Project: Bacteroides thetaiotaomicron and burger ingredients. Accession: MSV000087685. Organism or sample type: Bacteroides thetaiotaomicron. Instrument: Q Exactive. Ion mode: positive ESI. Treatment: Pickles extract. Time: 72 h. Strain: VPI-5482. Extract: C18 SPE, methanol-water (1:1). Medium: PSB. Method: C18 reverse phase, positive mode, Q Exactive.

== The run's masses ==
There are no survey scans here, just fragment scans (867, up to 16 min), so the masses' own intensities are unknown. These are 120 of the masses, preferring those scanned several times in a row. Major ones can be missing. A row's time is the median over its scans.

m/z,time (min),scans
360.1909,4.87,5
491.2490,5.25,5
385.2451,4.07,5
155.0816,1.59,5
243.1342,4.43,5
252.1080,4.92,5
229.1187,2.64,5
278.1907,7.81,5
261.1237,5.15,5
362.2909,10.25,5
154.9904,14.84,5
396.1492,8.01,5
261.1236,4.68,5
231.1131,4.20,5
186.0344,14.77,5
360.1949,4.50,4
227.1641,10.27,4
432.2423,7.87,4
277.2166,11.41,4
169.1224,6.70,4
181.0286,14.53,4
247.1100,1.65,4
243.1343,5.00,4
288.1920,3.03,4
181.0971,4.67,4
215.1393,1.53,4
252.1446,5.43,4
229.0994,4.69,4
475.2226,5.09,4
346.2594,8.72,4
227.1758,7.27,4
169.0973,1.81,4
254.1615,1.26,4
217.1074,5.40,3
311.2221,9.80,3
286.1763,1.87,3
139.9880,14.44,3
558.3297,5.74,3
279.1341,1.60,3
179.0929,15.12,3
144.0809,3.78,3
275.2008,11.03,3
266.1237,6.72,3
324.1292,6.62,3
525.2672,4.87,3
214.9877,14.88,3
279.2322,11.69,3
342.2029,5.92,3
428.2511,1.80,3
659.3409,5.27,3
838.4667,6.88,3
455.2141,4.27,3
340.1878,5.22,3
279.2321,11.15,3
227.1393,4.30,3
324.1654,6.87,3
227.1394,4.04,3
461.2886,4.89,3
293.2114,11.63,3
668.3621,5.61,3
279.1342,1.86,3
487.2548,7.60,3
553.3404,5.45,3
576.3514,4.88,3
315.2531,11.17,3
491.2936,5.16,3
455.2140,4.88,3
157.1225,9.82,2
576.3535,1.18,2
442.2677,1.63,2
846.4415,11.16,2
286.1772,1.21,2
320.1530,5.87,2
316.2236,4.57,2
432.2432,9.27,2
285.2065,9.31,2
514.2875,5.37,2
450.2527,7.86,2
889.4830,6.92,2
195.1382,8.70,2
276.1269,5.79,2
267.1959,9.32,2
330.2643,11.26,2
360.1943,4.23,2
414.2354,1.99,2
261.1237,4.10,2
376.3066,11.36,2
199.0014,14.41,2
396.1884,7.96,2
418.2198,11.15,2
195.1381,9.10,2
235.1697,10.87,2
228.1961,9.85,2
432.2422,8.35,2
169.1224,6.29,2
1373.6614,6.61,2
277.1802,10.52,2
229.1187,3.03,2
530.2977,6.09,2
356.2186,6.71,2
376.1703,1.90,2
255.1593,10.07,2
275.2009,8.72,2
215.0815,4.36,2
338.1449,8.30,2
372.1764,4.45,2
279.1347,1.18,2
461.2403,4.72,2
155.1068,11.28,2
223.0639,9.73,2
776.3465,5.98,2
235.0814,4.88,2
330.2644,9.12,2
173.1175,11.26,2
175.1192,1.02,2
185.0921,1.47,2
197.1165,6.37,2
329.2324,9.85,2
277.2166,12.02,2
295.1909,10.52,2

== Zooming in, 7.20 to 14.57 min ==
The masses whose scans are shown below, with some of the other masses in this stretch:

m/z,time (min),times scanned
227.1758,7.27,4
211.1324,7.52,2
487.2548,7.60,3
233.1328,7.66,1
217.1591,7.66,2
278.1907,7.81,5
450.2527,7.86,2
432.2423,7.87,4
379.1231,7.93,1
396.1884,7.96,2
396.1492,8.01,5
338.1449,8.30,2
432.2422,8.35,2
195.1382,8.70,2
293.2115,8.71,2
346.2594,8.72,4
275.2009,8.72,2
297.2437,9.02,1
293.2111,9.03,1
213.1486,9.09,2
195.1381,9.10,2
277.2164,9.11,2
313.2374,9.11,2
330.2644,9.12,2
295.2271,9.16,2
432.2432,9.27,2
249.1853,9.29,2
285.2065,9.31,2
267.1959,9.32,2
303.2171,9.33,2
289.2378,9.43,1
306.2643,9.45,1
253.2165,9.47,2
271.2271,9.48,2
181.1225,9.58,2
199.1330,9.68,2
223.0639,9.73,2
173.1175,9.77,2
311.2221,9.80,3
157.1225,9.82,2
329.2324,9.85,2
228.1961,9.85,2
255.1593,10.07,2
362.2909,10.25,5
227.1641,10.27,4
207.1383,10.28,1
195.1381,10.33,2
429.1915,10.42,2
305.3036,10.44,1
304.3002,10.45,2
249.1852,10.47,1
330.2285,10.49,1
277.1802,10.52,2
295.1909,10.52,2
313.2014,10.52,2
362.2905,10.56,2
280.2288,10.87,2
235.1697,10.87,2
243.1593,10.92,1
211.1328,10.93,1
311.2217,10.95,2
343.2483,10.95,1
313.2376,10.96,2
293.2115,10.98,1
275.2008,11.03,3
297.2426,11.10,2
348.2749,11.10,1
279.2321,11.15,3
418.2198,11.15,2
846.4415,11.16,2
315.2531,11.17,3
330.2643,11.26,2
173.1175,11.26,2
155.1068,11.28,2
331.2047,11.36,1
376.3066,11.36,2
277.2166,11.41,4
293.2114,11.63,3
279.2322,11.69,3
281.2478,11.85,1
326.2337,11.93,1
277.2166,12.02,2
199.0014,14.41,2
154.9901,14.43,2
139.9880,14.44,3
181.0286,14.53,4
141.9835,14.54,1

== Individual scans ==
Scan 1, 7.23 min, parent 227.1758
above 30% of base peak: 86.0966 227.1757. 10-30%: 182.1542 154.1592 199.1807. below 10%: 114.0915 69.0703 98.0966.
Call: Composition C12H23N2O2+; not identified further. Class: Carboxylic acids and derivatives.
Annotated peaks: 69.0703 C5H9+ | 86.0966 C5H12N+ | 98.0966 C6H12N+ | 114.0915 C6H12NO+ | 154.1592 C10H20N+ | 182.1542 C11H20NO+ | 199.1807 C11H23N2O+ | 227.1757 C12H23N2O2+ precursor

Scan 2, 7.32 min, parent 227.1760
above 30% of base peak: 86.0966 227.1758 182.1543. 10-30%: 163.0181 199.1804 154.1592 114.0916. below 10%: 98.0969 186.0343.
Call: Composition C12H23N2O2+; not identified further. Class: Carboxylic acids and derivatives.
Annotated peaks: 86.0966 C5H12N+ | 98.0969 C6H12N+ | 114.0916 C6H12NO+ | 154.1592 C10H20N+ | 182.1543 C11H20NO+ | 199.1804 C11H23N2O+ | 227.1758 C12H23N2O2+ precursor

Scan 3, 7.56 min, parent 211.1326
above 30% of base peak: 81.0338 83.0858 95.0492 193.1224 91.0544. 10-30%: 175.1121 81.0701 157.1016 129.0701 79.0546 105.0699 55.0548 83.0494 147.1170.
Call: Composition C12H19O3+; not identified further.
Annotated peaks: 55.0548 C4H7+ | 79.0546 C6H7+ | 81.0338 C5H5O+ | 81.0701 C6H9+ | 83.0494 C5H7O+ | 83.0858 C6H11+ | 91.0544 C7H7+ | 95.0492 C6H7O+ | 105.0699 C8H9+ | 129.0701 C10H9+ | 147.1170 C11H15+ | 157.1016 C12H13+ | 175.1121 C12H15O+ | 193.1224 C12H17O2+
Ranked candidates for C12H18O3 [M+H]+: 2-furan-octanoic acid, O=C(O)CCCCCCCc1ccco1 (0.29) | something else (0.71)

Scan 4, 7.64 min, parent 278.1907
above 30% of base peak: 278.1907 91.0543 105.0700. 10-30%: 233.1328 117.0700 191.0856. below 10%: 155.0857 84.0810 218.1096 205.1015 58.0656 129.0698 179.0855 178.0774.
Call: C20H23N, seen as [M+H]+. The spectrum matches Amitriptyline, CN(C)CCC=C1c2ccccc2CCc2ccccc21 (MSI level 2). A positional isomer or stereoisomer could give the same spectrum.
Annotated peaks: 58.0656 C3H8N+ dimethyliminium | 84.0810 C5H10N+ | 91.0543 C7H7+ benzyl/tropylium | 105.0700 C8H9+ | 117.0700 C9H9+ | 129.0698 C10H9+ | 155.0857 C12H11+ | 179.0855 C14H11+ | 191.0856 C15H11+ | 205.1015 C16H13+ | 218.1096 C17H14+• | 233.1328 C18H17+ | 278.1907 C20H24N+ precursor

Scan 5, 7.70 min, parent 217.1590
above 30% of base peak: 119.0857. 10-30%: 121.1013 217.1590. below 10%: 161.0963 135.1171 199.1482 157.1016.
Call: Composition C15H21O+; not identified further. Class: Prenol lipids.
Annotated peaks: 119.0857 C9H11+ | 121.1013 C9H13+ | 135.1171 C10H15+ | 157.1016 C12H13+ | 161.0963 C11H13O+ | 199.1482 C15H19+ | 217.1590 C15H21O+ precursor

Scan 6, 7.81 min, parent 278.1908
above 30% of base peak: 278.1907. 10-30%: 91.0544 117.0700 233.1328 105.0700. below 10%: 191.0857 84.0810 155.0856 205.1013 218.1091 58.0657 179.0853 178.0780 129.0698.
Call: Neutral formula C20H23N ([M+H]+); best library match Amitriptyline, SMILES CN(C)CCC=C1c2ccccc2CCc2ccccc21.
Annotated peaks: 58.0657 C3H8N+ dimethyliminium | 84.0810 C5H10N+ | 91.0544 C7H7+ benzyl/tropylium | 105.0700 C8H9+ | 117.0700 C9H9+ | 129.0698 C10H9+ | 155.0856 C12H11+ | 179.0853 C14H11+ | 191.0857 C15H11+ | 205.1013 C16H13+ | 218.1091 C17H14+• | 233.1328 C18H17+ | 278.1907 C20H24N+ precursor

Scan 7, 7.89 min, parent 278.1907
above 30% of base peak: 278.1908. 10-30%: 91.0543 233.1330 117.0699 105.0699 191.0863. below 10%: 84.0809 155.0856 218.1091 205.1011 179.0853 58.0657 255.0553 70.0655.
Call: C20H23N, seen as [M+H]+. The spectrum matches Amitriptyline, CN(C)CCC=C1c2ccccc2CCc2ccccc21 (MSI level 2). No standard was run, so an isomer is possible. Class: Benzenoids > Dibenzocycloheptenes.
Annotated peaks: 58.0657 C3H8N+ dimethyliminium | 84.0809 C5H10N+ | 91.0543 C7H7+ benzyl/tropylium | 105.0699 C8H9+ | 117.0699 C9H9+ | 155.0856 C12H11+ | 179.0853 C14H11+ | 191.0863 C15H11+ | 205.1011 C16H13+ | 218.1091 C17H14+• | 233.1330 C18H17+ | 278.1908 C20H24N+ precursor

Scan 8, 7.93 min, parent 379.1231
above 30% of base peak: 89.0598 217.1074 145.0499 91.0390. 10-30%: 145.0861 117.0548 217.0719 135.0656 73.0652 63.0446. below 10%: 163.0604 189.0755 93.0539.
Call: [M+H]+ of C15H22O11; best candidate, uncertain: CC(O)C(=O)OC(C)C(=O)OC(C)C(=O)OC(C)C(=O)OC(C)C(=O)O.
Annotated peaks: 63.0446 C2H7O2+ | 73.0652 C4H9O+ | 89.0598 C4H9O2+ | 91.0390 C3H7O3+ | 93.0539 C3H9O3+ | 117.0548 C5H9O3+ | 135.0656 C5H11O4+ | 145.0499 C6H9O4+ | 145.0861 C7H13O3+ | 163.0604 C6H11O5+ | 189.0755 C8H13O5+ | 217.0719 C9H13O6+ | 217.1074 C10H17O5+
Ranked candidates for C15H22O11 [M+H]+: CC(O)C(=O)OC(C)C(=O)OC(C)C(=O)OC(C)C(=O)OC(C)C(=O)O (0.52) | something else (0.48)

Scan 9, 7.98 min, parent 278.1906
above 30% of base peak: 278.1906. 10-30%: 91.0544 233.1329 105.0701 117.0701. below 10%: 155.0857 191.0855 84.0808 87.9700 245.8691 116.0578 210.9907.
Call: Composition C20H24N+; not identified further. Class: Dibenzocycloheptenes.
Annotated peaks: 84.0808 C5H10N+ | 91.0544 C7H7+ | 105.0701 C8H9+ | 117.0701 C9H9+ | 155.0857 C12H11+ | 191.0855 C15H11+ | 233.1329 C18H17+ | 278.1906 C20H24N+ precursor

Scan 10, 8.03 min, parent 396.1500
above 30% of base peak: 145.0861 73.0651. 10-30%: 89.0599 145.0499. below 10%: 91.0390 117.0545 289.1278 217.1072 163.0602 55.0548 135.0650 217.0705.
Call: Elutes with scan 8, and the two masses fit one molecule, C15H22O11, as [M+H]+ there and [M+NH4]+ here. That would make the ion C15H26NO11+.
Annotated peaks: 55.0548 C4H7+ | 73.0651 C4H9O+ | 89.0599 C4H9O2+ | 91.0390 C3H7O3+ | 117.0545 C5H9O3+ | 135.0650 C5H11O4+ | 145.0499 C6H9O4+ | 145.0861 C7H13O3+ | 163.0602 C6H11O5+ | 217.0705 C9H13O6+ | 217.1072 C10H17O5+ | 289.1278 C13H21O7+

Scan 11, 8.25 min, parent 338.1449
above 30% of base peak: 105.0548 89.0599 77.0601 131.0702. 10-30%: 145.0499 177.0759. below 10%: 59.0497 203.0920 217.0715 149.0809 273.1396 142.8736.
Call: Tentative composition C13H24NO9+.
Annotated peaks: 59.0497 C3H7O+ | 77.0601 C3H9O2+ | 89.0599 C4H9O2+ | 105.0548 C4H9O3+ | 131.0702 C6H11O3+ | 145.0499 C6H9O4+ | 149.0809 C6H13O4+ | 177.0759 C7H13O5+ | 203.0920 C9H15O5+ | 217.0715 C9H13O6+

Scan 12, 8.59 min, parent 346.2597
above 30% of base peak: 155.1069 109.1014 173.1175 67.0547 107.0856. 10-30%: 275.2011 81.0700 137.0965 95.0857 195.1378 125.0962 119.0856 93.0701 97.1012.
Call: C18H36NO5+; most likely C18H32O5 as [M+NH4]+. No structure assigned. Class: Fatty Acyls.
Annotated peaks: 67.0547 C5H7+ | 81.0700 C6H9+ | 93.0701 C7H9+ | 95.0857 C7H11+ | 97.1012 C7H13+ | 107.0856 C8H11+ | 109.1014 C8H13+ | 119.0856 C9H11+ | 125.0962 C8H13O+ | 137.0965 C9H13O+ | 155.1069 C9H15O2+ | 173.1175 C9H17O3+ | 275.2011 C18H27O2+

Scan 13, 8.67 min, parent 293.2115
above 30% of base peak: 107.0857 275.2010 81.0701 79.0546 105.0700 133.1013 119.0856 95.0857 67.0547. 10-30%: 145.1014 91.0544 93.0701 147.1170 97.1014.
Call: Appears at about the same time as scan 12, and the two masses fit one molecule, C18H32O5, as [M+NH4]+ there and [M+H-2H2O]+ here. That would make the ion C18H29O3+.
Annotated peaks: 67.0547 C5H7+ | 79.0546 C6H7+ | 81.0701 C6H9+ | 91.0544 C7H7+ | 93.0701 C7H9+ | 95.0857 C7H11+ | 97.1014 C7H13+ | 105.0700 C8H9+ | 107.0857 C8H11+ | 119.0856 C9H11+ | 133.1013 C10H13+ | 145.1014 C11H13+ | 147.1170 C11H15+ | 275.2010 C18H27O2+

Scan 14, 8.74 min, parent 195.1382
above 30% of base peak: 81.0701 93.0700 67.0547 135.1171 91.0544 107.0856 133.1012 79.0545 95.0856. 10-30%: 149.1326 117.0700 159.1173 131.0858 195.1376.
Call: Composition C12H19O2+; not identified further.
Annotated peaks: 67.0547 C5H7+ | 79.0545 C6H7+ | 81.0701 C6H9+ | 91.0544 C7H7+ | 93.0700 C7H9+ | 95.0856 C7H11+ | 107.0856 C8H11+ | 117.0700 C9H9+ | 131.0858 C10H11+ | 133.1012 C10H13+ | 135.1171 C10H15+ | 149.1326 C11H17+ | 159.1173 C12H15+ | 195.1376 C12H19O2+ precursor

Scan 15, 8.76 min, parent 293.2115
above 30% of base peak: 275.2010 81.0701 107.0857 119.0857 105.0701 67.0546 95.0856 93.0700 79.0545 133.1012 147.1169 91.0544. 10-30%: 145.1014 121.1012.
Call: Comes out with scan 12, and the two masses fit one molecule, C18H32O5, as [M+NH4]+ there and [M+H-2H2O]+ here. That would make the ion C18H29O3+.
Annotated peaks: 67.0546 C5H7+ | 79.0545 C6H7+ | 81.0701 C6H9+ | 91.0544 C7H7+ | 93.0700 C7H9+ | 95.0856 C7H11+ | 105.0701 C8H9+ | 107.0857 C8H11+ | 119.0857 C9H11+ | 121.1012 C9H13+ | 133.1012 C10H13+ | 145.1014 C11H13+ | 147.1169 C11H15+ | 275.2010 C18H27O2+

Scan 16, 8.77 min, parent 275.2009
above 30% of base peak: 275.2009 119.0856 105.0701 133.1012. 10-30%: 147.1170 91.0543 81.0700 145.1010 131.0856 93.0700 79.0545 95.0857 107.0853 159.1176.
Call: Composition C18H27O2+; not identified further.
Annotated peaks: 79.0545 C6H7+ | 81.0700 C6H9+ | 91.0543 C7H7+ | 93.0700 C7H9+ | 95.0857 C7H11+ | 105.0701 C8H9+ | 107.0853 C8H11+ | 119.0856 C9H11+ | 131.0856 C10H11+ | 133.1012 C10H13+ | 145.1010 C11H13+ | 147.1170 C11H15+ | 159.1176 C12H15+ | 275.2009 C18H27O2+ precursor

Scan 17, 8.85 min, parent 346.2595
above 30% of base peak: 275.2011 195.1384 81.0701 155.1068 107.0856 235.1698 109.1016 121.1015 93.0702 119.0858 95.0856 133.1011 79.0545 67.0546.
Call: C18H36NO5+; most likely C18H32O5 as [M+NH4]+. No structure assigned. Class: Fatty Acyls.
Annotated peaks: 67.0546 C5H7+ | 79.0545 C6H7+ | 81.0701 C6H9+ | 93.0702 C7H9+ | 95.0856 C7H11+ | 107.0856 C8H11+ | 109.1016 C8H13+ | 119.0858 C9H11+ | 121.1015 C9H13+ | 133.1011 C10H13+ | 155.1068 C9H15O2+ | 235.1698 C15H23O2+ | 275.2011 C18H27O2+

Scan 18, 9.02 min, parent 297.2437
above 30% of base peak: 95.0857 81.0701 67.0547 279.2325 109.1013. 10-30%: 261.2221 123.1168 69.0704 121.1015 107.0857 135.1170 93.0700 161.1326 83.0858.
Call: Tentatively the lipid FA 18:1;O2 (C18H34O4, [M+H-H2O]+).
Annotated peaks: 67.0547 C5H7+ | 69.0704 C5H9+ | 81.0701 C6H9+ | 83.0858 C6H11+ | 93.0700 C7H9+ | 95.0857 C7H11+ | 107.0857 C8H11+ | 109.1013 C8H13+ | 121.1015 C9H13+ | 123.1168 C9H15+ | 135.1170 C10H15+ | 161.1326 C12H17+ | 261.2221 C18H29O+ | 279.2325 C18H31O2+

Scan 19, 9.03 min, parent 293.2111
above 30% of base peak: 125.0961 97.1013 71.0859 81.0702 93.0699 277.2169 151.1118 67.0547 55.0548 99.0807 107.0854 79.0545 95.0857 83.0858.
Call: Composition C18H29O3+; not identified further. This scan alone may not settle the call.
Annotated peaks: 55.0548 C4H7+ | 67.0547 C5H7+ | 71.0859 C5H11+ | 79.0545 C6H7+ | 81.0702 C6H9+ | 83.0858 C6H11+ | 93.0699 C7H9+ | 95.0857 C7H11+ | 97.1013 C7H13+ | 99.0807 C6H11O+ | 107.0854 C8H11+ | 125.0961 C8H13O+ | 151.1118 C10H15O+

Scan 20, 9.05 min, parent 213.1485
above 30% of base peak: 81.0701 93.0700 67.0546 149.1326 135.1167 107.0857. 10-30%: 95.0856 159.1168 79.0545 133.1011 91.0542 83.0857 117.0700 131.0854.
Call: Composition C12H21O3+; not identified further.
Annotated peaks: 67.0546 C5H7+ | 79.0545 C6H7+ | 81.0701 C6H9+ | 83.0857 C6H11+ | 91.0542 C7H7+ | 93.0700 C7H9+ | 95.0856 C7H11+ | 107.0857 C8H11+ | 117.0700 C9H9+ | 131.0854 C10H11+ | 133.1011 C10H13+ | 135.1167 C10H15+ | 149.1326 C11H17+ | 159.1168 C12H15+

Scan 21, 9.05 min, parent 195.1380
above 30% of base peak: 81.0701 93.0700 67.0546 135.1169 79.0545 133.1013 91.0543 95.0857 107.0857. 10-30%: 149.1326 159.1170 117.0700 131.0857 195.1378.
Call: Composition C12H19O2+; not identified further.
Annotated peaks: 67.0546 C5H7+ | 79.0545 C6H7+ | 81.0701 C6H9+ | 91.0543 C7H7+ | 93.0700 C7H9+ | 95.0857 C7H11+ | 107.0857 C8H11+ | 117.0700 C9H9+ | 131.0857 C10H11+ | 133.1013 C10H13+ | 135.1169 C10H15+ | 149.1326 C11H17+ | 159.1170 C12H15+ | 195.1378 C12H19O2+ precursor

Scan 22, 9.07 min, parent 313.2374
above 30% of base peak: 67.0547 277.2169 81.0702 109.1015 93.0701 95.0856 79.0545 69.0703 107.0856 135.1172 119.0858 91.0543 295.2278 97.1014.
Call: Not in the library, but it fragments like FA 18:2;O offset by +15.9949 = +O. That gives C18H32O4 ([M+H]+). Most simply an extra oxygen (hydroxylated or oxidized form), position undetermined. The formula is firmer than the structure.
Annotated peaks: 67.0547 C5H7+ | 69.0703 C5H9+ | 79.0545 C6H7+ | 81.0702 C6H9+ | 91.0543 C7H7+ | 93.0701 C7H9+ | 95.0856 C7H11+ | 97.1014 C7H13+ | 107.0856 C8H11+ | 109.1015 C8H13+ | 119.0858 C9H11+ | 135.1172 C10H15+ | 277.2169 C18H29O2+ | 295.2278 C18H31O3+

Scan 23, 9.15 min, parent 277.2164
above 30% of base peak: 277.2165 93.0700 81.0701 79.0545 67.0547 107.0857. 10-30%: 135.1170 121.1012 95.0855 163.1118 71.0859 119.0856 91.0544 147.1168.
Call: Comes out with scan 22, and the two masses fit one molecule, C18H32O4, as [M+H]+ there and [M+H-2H2O]+ here. So this ion is probably C18H29O2+.
Annotated peaks: 67.0547 C5H7+ | 71.0859 C5H11+ | 79.0545 C6H7+ | 81.0701 C6H9+ | 91.0544 C7H7+ | 93.0700 C7H9+ | 95.0855 C7H11+ | 107.0857 C8H11+ | 119.0856 C9H11+ | 121.1012 C9H13+ | 135.1170 C10H15+ | 147.1168 C11H15+ | 163.1118 C11H15O+ | 277.2165 C18H29O2+ precursor

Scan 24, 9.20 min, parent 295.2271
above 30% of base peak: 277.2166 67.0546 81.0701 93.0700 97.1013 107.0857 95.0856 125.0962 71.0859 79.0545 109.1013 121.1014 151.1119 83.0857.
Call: Composition C18H31O3+; not identified further.
Annotated peaks: 67.0546 C5H7+ | 71.0859 C5H11+ | 79.0545 C6H7+ | 81.0701 C6H9+ | 83.0857 C6H11+ | 93.0700 C7H9+ | 95.0856 C7H11+ | 97.1013 C7H13+ | 107.0857 C8H11+ | 109.1013 C8H13+ | 121.1014 C9H13+ | 125.0962 C8H13O+ | 151.1119 C10H15O+ | 277.2166 C18H29O2+

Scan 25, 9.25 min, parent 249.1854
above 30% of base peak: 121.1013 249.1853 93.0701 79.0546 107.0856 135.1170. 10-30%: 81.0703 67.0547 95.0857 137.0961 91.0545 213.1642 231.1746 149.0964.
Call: Composition C16H25O2+; not identified further.
Annotated peaks: 67.0547 C5H7+ | 79.0546 C6H7+ | 81.0703 C6H9+ | 91.0545 C7H7+ | 93.0701 C7H9+ | 95.0857 C7H11+ | 107.0856 C8H11+ | 121.1013 C9H13+ | 135.1170 C10H15+ | 137.0961 C9H13O+ | 149.0964 C10H13O+ | 213.1642 C16H21+ | 231.1746 C16H23O+ | 249.1853 C16H25O2+ precursor

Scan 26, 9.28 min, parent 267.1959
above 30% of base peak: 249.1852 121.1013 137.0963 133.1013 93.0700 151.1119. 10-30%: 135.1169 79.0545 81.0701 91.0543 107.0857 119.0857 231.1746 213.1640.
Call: Composition C16H27O3+; not identified further.
Annotated peaks: 79.0545 C6H7+ | 81.0701 C6H9+ | 91.0543 C7H7+ | 93.0700 C7H9+ | 107.0857 C8H11+ | 119.0857 C9H11+ | 121.1013 C9H13+ | 133.1013 C10H13+ | 135.1169 C10H15+ | 137.0963 C9H13O+ | 151.1119 C10H15O+ | 213.1640 C16H21+ | 231.1746 C16H23O+ | 249.1852 C16H25O2+

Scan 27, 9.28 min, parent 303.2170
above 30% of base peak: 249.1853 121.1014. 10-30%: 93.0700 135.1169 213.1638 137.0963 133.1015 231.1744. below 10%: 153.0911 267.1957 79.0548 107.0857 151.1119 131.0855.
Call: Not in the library, but it fragments like 13,14-dihydro Prostaglandin E1 (CCCCCC(O)CCC1C(O)CC(=O)C1CCCCCCC(=O)O) offset by -54.0470 = -C4H6. That gives C16H30O5 ([M+H]+). The link is tentative.
Annotated peaks: 79.0548 C6H7+ | 93.0700 C7H9+ | 107.0857 C8H11+ | 121.1014 C9H13+ | 131.0855 C10H11+ | 133.1015 C10H13+ | 135.1169 C10H15+ | 151.1119 C10H15O+ | 153.0911 C9H13O2+ | 213.1638 C16H21+ | 231.1744 C16H23O+ | 249.1853 C16H25O2+ | 267.1957 C16H27O3+

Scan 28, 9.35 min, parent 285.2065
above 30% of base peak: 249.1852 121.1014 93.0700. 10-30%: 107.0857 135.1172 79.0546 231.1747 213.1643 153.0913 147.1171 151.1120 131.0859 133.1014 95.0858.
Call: Elutes with scan 27, and the two masses fit one molecule, C16H30O5, as [M+H]+ there and [M+H-H2O]+ here. The ion is then C16H29O4+.
Annotated peaks: 79.0546 C6H7+ | 93.0700 C7H9+ | 95.0858 C7H11+ | 107.0857 C8H11+ | 121.1014 C9H13+ | 131.0859 C10H11+ | 133.1014 C10H13+ | 135.1172 C10H15+ | 147.1171 C11H15+ | 151.1120 C10H15O+ | 213.1643 C16H21+ | 231.1747 C16H23O+ | 249.1852 C16H25O2+

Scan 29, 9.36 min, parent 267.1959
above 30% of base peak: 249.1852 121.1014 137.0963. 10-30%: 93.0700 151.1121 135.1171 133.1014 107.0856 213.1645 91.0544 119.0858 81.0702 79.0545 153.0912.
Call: Elutes with scan 27, and together they fit one molecule, C16H30O5, as [M+H]+ there and [M+H-2H2O]+ here. The ion is then C16H27O3+.
Annotated peaks: 79.0545 C6H7+ | 81.0702 C6H9+ | 91.0544 C7H7+ | 93.0700 C7H9+ | 107.0856 C8H11+ | 119.0858 C9H11+ | 121.1014 C9H13+ | 133.1014 C10H13+ | 135.1171 C10H15+ | 137.0963 C9H13O+ | 151.1121 C10H15O+ | 153.0912 C9H13O2+ | 213.1645 C16H21+ | 249.1852 C16H25O2+

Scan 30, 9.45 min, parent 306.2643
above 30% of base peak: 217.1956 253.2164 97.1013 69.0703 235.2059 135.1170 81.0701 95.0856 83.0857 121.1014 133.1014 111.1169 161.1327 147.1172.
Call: [M+NH4]+ of C16H32O4; a weak lead is 8,16-dihydroxyhexadecanoic acid, O=C(O)CCCCCCC(O)CCCCCCCCO or something close to it.
Annotated peaks: 69.0703 C5H9+ | 81.0701 C6H9+ | 83.0857 C6H11+ | 95.0856 C7H11+ | 97.1013 C7H13+ | 111.1169 C8H15+ | 121.1014 C9H13+ | 133.1014 C10H13+ | 135.1170 C10H15+ | 147.1172 C11H15+ | 161.1327 C12H17+ | 217.1956 C16H25+ | 235.2059 C16H27O+ | 253.2164 C16H29O2+

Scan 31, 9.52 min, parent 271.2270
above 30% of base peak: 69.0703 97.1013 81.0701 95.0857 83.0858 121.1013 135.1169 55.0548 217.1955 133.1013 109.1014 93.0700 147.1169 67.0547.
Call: Appears at about the same time as scan 30, and together they fit one molecule, C16H32O4, as [M+NH4]+ there and [M+H-H2O]+ here. The ion is then C16H31O3+.
Annotated peaks: 55.0548 C4H7+ | 67.0547 C5H7+ | 69.0703 C5H9+ | 81.0701 C6H9+ | 83.0858 C6H11+ | 93.0700 C7H9+ | 95.0857 C7H11+ | 97.1013 C7H13+ | 109.1014 C8H13+ | 121.1013 C9H13+ | 133.1013 C10H13+ | 135.1169 C10H15+ | 147.1169 C11H15+ | 217.1955 C16H25+

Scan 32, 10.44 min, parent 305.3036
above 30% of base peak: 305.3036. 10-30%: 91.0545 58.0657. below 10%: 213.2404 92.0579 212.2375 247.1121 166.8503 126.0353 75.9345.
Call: [M]+ of C21H38N: Benzododecinium, CCCCCCCCCCCC[N+](C)(C)Cc1ccccc1, or an isomer much like it. Class: Benzene and substituted derivatives. What was isolated is the M+1 isotope of that ion.

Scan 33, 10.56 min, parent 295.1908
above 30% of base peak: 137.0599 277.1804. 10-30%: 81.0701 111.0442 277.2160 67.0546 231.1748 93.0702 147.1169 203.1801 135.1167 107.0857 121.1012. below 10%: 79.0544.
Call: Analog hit: FA 18:2;O3 | [M+H-2H2O]+ | delta +1.9793 | +O -CH2. That gives C17H27O4+. The scaffold is a hypothesis.
Annotated peaks: 67.0546 C5H7+ | 79.0544 C6H7+ | 81.0701 C6H9+ | 93.0702 C7H9+ | 107.0857 C8H11+ | 111.0442 C6H7O2+ | 121.1012 C9H13+ | 135.1167 C10H15+ | 137.0599 C8H9O2+ | 147.1169 C11H15+ | 231.1748 C16H23O+ | 277.1804 C17H25O3+

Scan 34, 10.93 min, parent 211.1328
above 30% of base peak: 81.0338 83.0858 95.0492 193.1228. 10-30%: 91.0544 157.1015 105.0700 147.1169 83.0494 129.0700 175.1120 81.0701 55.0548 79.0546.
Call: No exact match. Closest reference: Dodecanedioic acid, O=C(O)CCCCCCCCCCC(=O)O ([M+H-H2O]+ 213.1485), shifted by -2.0157 (-H2). That gives C12H19O3+. Treat the relationship as a lead only.
Annotated peaks: 55.0548 C4H7+ | 79.0546 C6H7+ | 81.0338 C5H5O+ | 81.0701 C6H9+ | 83.0494 C5H7O+ | 83.0858 C6H11+ | 91.0544 C7H7+ | 95.0492 C6H7O+ | 105.0700 C8H9+ | 129.0700 C10H9+ | 147.1169 C11H15+ | 157.1015 C12H13+

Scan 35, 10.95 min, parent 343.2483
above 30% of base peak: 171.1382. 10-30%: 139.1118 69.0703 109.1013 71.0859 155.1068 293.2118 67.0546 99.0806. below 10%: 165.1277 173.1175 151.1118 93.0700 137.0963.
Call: Composition C19H35O5+; not identified further.
Annotated peaks: 67.0546 C5H7+ | 69.0703 C5H9+ | 71.0859 C5H11+ | 93.0700 C7H9+ | 99.0806 C6H11O+ | 109.1013 C8H13+ | 137.0963 C9H13O+ | 139.1118 C9H15O+ | 151.1118 C10H15O+ | 155.1068 C9H15O2+ | 165.1277 C11H17O+ | 171.1382 C10H19O2+ | 173.1175 C9H17O3+ | 293.2118 C18H29O3+

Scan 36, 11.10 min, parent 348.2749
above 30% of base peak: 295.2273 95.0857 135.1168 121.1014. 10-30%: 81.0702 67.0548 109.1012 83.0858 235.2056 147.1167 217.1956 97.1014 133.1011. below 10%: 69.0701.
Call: C18H38NO5+; most likely C18H34O5 as [M+NH4]+. No structure assigned.
Annotated peaks: 67.0548 C5H7+ | 69.0701 C5H9+ | 81.0702 C6H9+ | 83.0858 C6H11+ | 95.0857 C7H11+ | 97.1014 C7H13+ | 109.1012 C8H13+ | 121.1014 C9H13+ | 133.1011 C10H13+ | 135.1168 C10H15+ | 147.1167 C11H15+ | 217.1956 C16H25+ | 235.2056 C16H27O+ | 295.2273 C18H31O3+

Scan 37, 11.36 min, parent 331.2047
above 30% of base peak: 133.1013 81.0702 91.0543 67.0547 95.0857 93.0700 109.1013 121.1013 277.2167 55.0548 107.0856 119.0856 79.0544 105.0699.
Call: Fragments with one fitting formula: 133.1013 C10H13+, 121.1013 C9H13+, 119.0856 C9H11+, 109.1013 C8H13+, 107.0856 C8H11+, 105.0699 C8H9+, 95.0857 C7H11+, 93.0700 C7H9+, 91.0543 C7H7+, 81.0702 C6H9+, 79.0544 C6H7+, 67.0547 C5H7+. Tentative formulas, best first: C16H31N2O3S+ 0.15.

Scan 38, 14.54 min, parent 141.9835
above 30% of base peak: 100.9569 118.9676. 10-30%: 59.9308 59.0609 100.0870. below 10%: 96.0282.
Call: No confident match or formula.

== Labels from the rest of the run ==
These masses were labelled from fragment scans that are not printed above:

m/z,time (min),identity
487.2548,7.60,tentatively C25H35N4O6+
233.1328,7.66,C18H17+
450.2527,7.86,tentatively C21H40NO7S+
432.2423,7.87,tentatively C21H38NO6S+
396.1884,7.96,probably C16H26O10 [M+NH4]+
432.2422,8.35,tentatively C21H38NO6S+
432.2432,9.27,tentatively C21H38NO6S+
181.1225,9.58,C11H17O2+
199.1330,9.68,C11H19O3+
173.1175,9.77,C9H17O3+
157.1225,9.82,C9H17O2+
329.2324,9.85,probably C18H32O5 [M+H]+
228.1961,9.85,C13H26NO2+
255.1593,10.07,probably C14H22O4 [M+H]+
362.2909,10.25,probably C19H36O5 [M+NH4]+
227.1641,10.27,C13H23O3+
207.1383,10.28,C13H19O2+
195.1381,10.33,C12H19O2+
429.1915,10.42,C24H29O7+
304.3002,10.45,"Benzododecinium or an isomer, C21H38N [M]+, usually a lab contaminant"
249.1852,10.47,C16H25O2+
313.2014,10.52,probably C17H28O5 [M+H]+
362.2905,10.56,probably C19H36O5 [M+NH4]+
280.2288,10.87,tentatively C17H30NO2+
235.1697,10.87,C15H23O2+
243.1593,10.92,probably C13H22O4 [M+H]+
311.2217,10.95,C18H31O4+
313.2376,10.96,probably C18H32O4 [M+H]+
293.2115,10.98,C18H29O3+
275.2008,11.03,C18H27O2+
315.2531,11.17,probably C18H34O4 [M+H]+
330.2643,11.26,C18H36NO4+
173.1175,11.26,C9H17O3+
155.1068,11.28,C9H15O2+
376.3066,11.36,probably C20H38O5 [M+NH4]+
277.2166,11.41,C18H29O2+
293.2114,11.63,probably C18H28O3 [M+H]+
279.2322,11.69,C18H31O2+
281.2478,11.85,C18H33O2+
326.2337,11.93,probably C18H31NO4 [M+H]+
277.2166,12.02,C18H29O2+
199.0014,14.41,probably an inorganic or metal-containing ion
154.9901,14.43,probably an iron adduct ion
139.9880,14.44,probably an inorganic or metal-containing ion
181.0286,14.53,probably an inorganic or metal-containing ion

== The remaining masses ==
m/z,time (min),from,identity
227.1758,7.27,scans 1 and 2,C12H23N2O2+
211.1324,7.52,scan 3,C12H19O3+
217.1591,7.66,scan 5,C15H21O+
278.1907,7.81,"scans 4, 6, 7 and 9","putatively Amitriptyline, C20H23N [M+H]+"
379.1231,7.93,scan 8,"tentatively CC(O)C(=O)OC(C)C(=O)OC(C)C(=O)OC(C)C(=O)OC(C)C(=O)O, C15H22O11 [M+H]+, usually a lab contaminant"
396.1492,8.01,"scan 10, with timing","probably [M+NH4]+ of the molecule that gives 379.1231 (C15H22O11), usually a lab contaminant"
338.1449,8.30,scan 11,tentatively C13H24NO9+
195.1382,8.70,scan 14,C12H19O2+
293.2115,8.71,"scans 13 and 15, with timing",probably [M+H-2H2O]+ of the molecule that gives 346.2594 (C18H32O5)
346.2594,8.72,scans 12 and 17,probably C18H32O5 [M+NH4]+
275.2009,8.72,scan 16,C18H27O2+
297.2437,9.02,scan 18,"tentatively FA 18:1;O2, C18H34O4 [M+H-H2O]+"
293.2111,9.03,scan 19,probably C18H29O3+
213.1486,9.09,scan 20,C12H21O3+
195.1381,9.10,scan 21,C12H19O2+
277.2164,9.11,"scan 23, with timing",probably [M+H-2H2O]+ of the molecule that gives 313.2374 (C18H32O4)
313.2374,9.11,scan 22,probably C18H32O4 [M+H]+
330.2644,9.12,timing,probably [M+NH4]+ of the molecule that gives 313.2374 (C18H32O4)
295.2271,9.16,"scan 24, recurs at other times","C18H31O3+ (perhaps background, or a peak's tail)"
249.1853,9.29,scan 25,C16H25O2+
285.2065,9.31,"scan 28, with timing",probably [M+H-H2O]+ of the molecule that gives 303.2171 (C16H30O5)
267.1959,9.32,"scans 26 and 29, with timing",probably [M+H-2H2O]+ of the molecule that gives 303.2171 (C16H30O5)
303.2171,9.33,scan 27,probably C16H30O5 [M+H]+
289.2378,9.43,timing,"probably [M+H]+ of the molecule that gives 306.2643 (tentatively 8,16-dihydroxyhexadecanoic acid or an isomer)"
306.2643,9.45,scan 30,"tentatively 8,16-dihydroxyhexadecanoic acid or an isomer, C16H32O4 [M+NH4]+"
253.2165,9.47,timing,"probably [M+H-2H2O]+ of the molecule that gives 306.2643 (tentatively 8,16-dihydroxyhexadecanoic acid or an isomer)"
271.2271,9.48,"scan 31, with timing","probably [M+H-H2O]+ of the molecule that gives 306.2643 (tentatively 8,16-dihydroxyhexadecanoic acid or an isomer)"
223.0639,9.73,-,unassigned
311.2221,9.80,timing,probably [M+H-H2O]+ of the molecule that gives 329.2324 (C18H32O5)
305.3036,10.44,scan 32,perhaps an isotope peak of C21H38N+
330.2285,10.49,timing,probably [M+NH4]+ of the molecule that gives 313.2014 (C17H28O5)
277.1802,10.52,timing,probably [M+H-2H2O]+ of the molecule that gives 313.2014 (C17H28O5)
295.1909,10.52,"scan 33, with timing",probably [M+H-H2O]+ of the molecule that gives 313.2014 (C17H28O5)
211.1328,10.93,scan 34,C12H19O3+
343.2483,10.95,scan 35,C19H35O5+
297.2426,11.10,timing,probably [M+H-H2O]+ of the molecule that gives 315.2531 (C18H34O4)
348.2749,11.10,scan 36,probably C18H34O5 [M+NH4]+
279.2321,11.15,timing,probably [M+H-2H2O]+ of the molecule that gives 315.2531 (C18H34O4)
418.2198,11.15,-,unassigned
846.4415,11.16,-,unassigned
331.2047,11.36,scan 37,unassigned
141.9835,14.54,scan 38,unassigned

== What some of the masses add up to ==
- At 7.93 min, 2 masses probably come from one molecule, tentatively CC(O)C(=O)OC(C)C(=O)OC(C)C(=O)OC(C)C(=O)OC(C)C(=O)O (C15H22O11), usually a lab contaminant: 379.1231 [M+H]+ and 396.1492 [M+NH4]+.
- At 8.72 min, 2 masses probably come from one molecule, C18H32O5: 346.2594 [M+NH4]+ and 293.2115 [M+H-2H2O]+.
- At 9.11 min, 3 masses probably come from one molecule, C18H32O4: 313.2374 [M+H]+, 330.2644 [M+NH4]+ and 277.2164 [M+H-2H2O]+.
- At 9.33 min, 3 masses probably come from one molecule, C16H30O5: 303.2171 [M+H]+, 285.2065 [M+H-H2O]+ and 267.1959 [M+H-2H2O]+.
- At 9.45 min, 4 masses probably come from one molecule, tentatively 8,16-dihydroxyhexadecanoic acid or an isomer (C16H32O4): 306.2643 [M+NH4]+, 289.2378 [M+H]+, 271.2271 [M+H-H2O]+ and 253.2165 [M+H-2H2O]+.
- At 9.85 min, 2 masses probably come from one molecule, C18H32O5: 329.2324 [M+H]+ and 311.2221 [M+H-H2O]+.
- At 10.52 min, 4 masses probably come from one molecule, C17H28O5: 313.2014 [M+H]+, 330.2285 [M+NH4]+, 295.1909 [M+H-H2O]+ and 277.1802 [M+H-2H2O]+.
- At 11.17 min, 3 masses probably come from one molecule, C18H34O4: 315.2531 [M+H]+, 297.2426 [M+H-H2O]+ and 279.2321 [M+H-2H2O]+.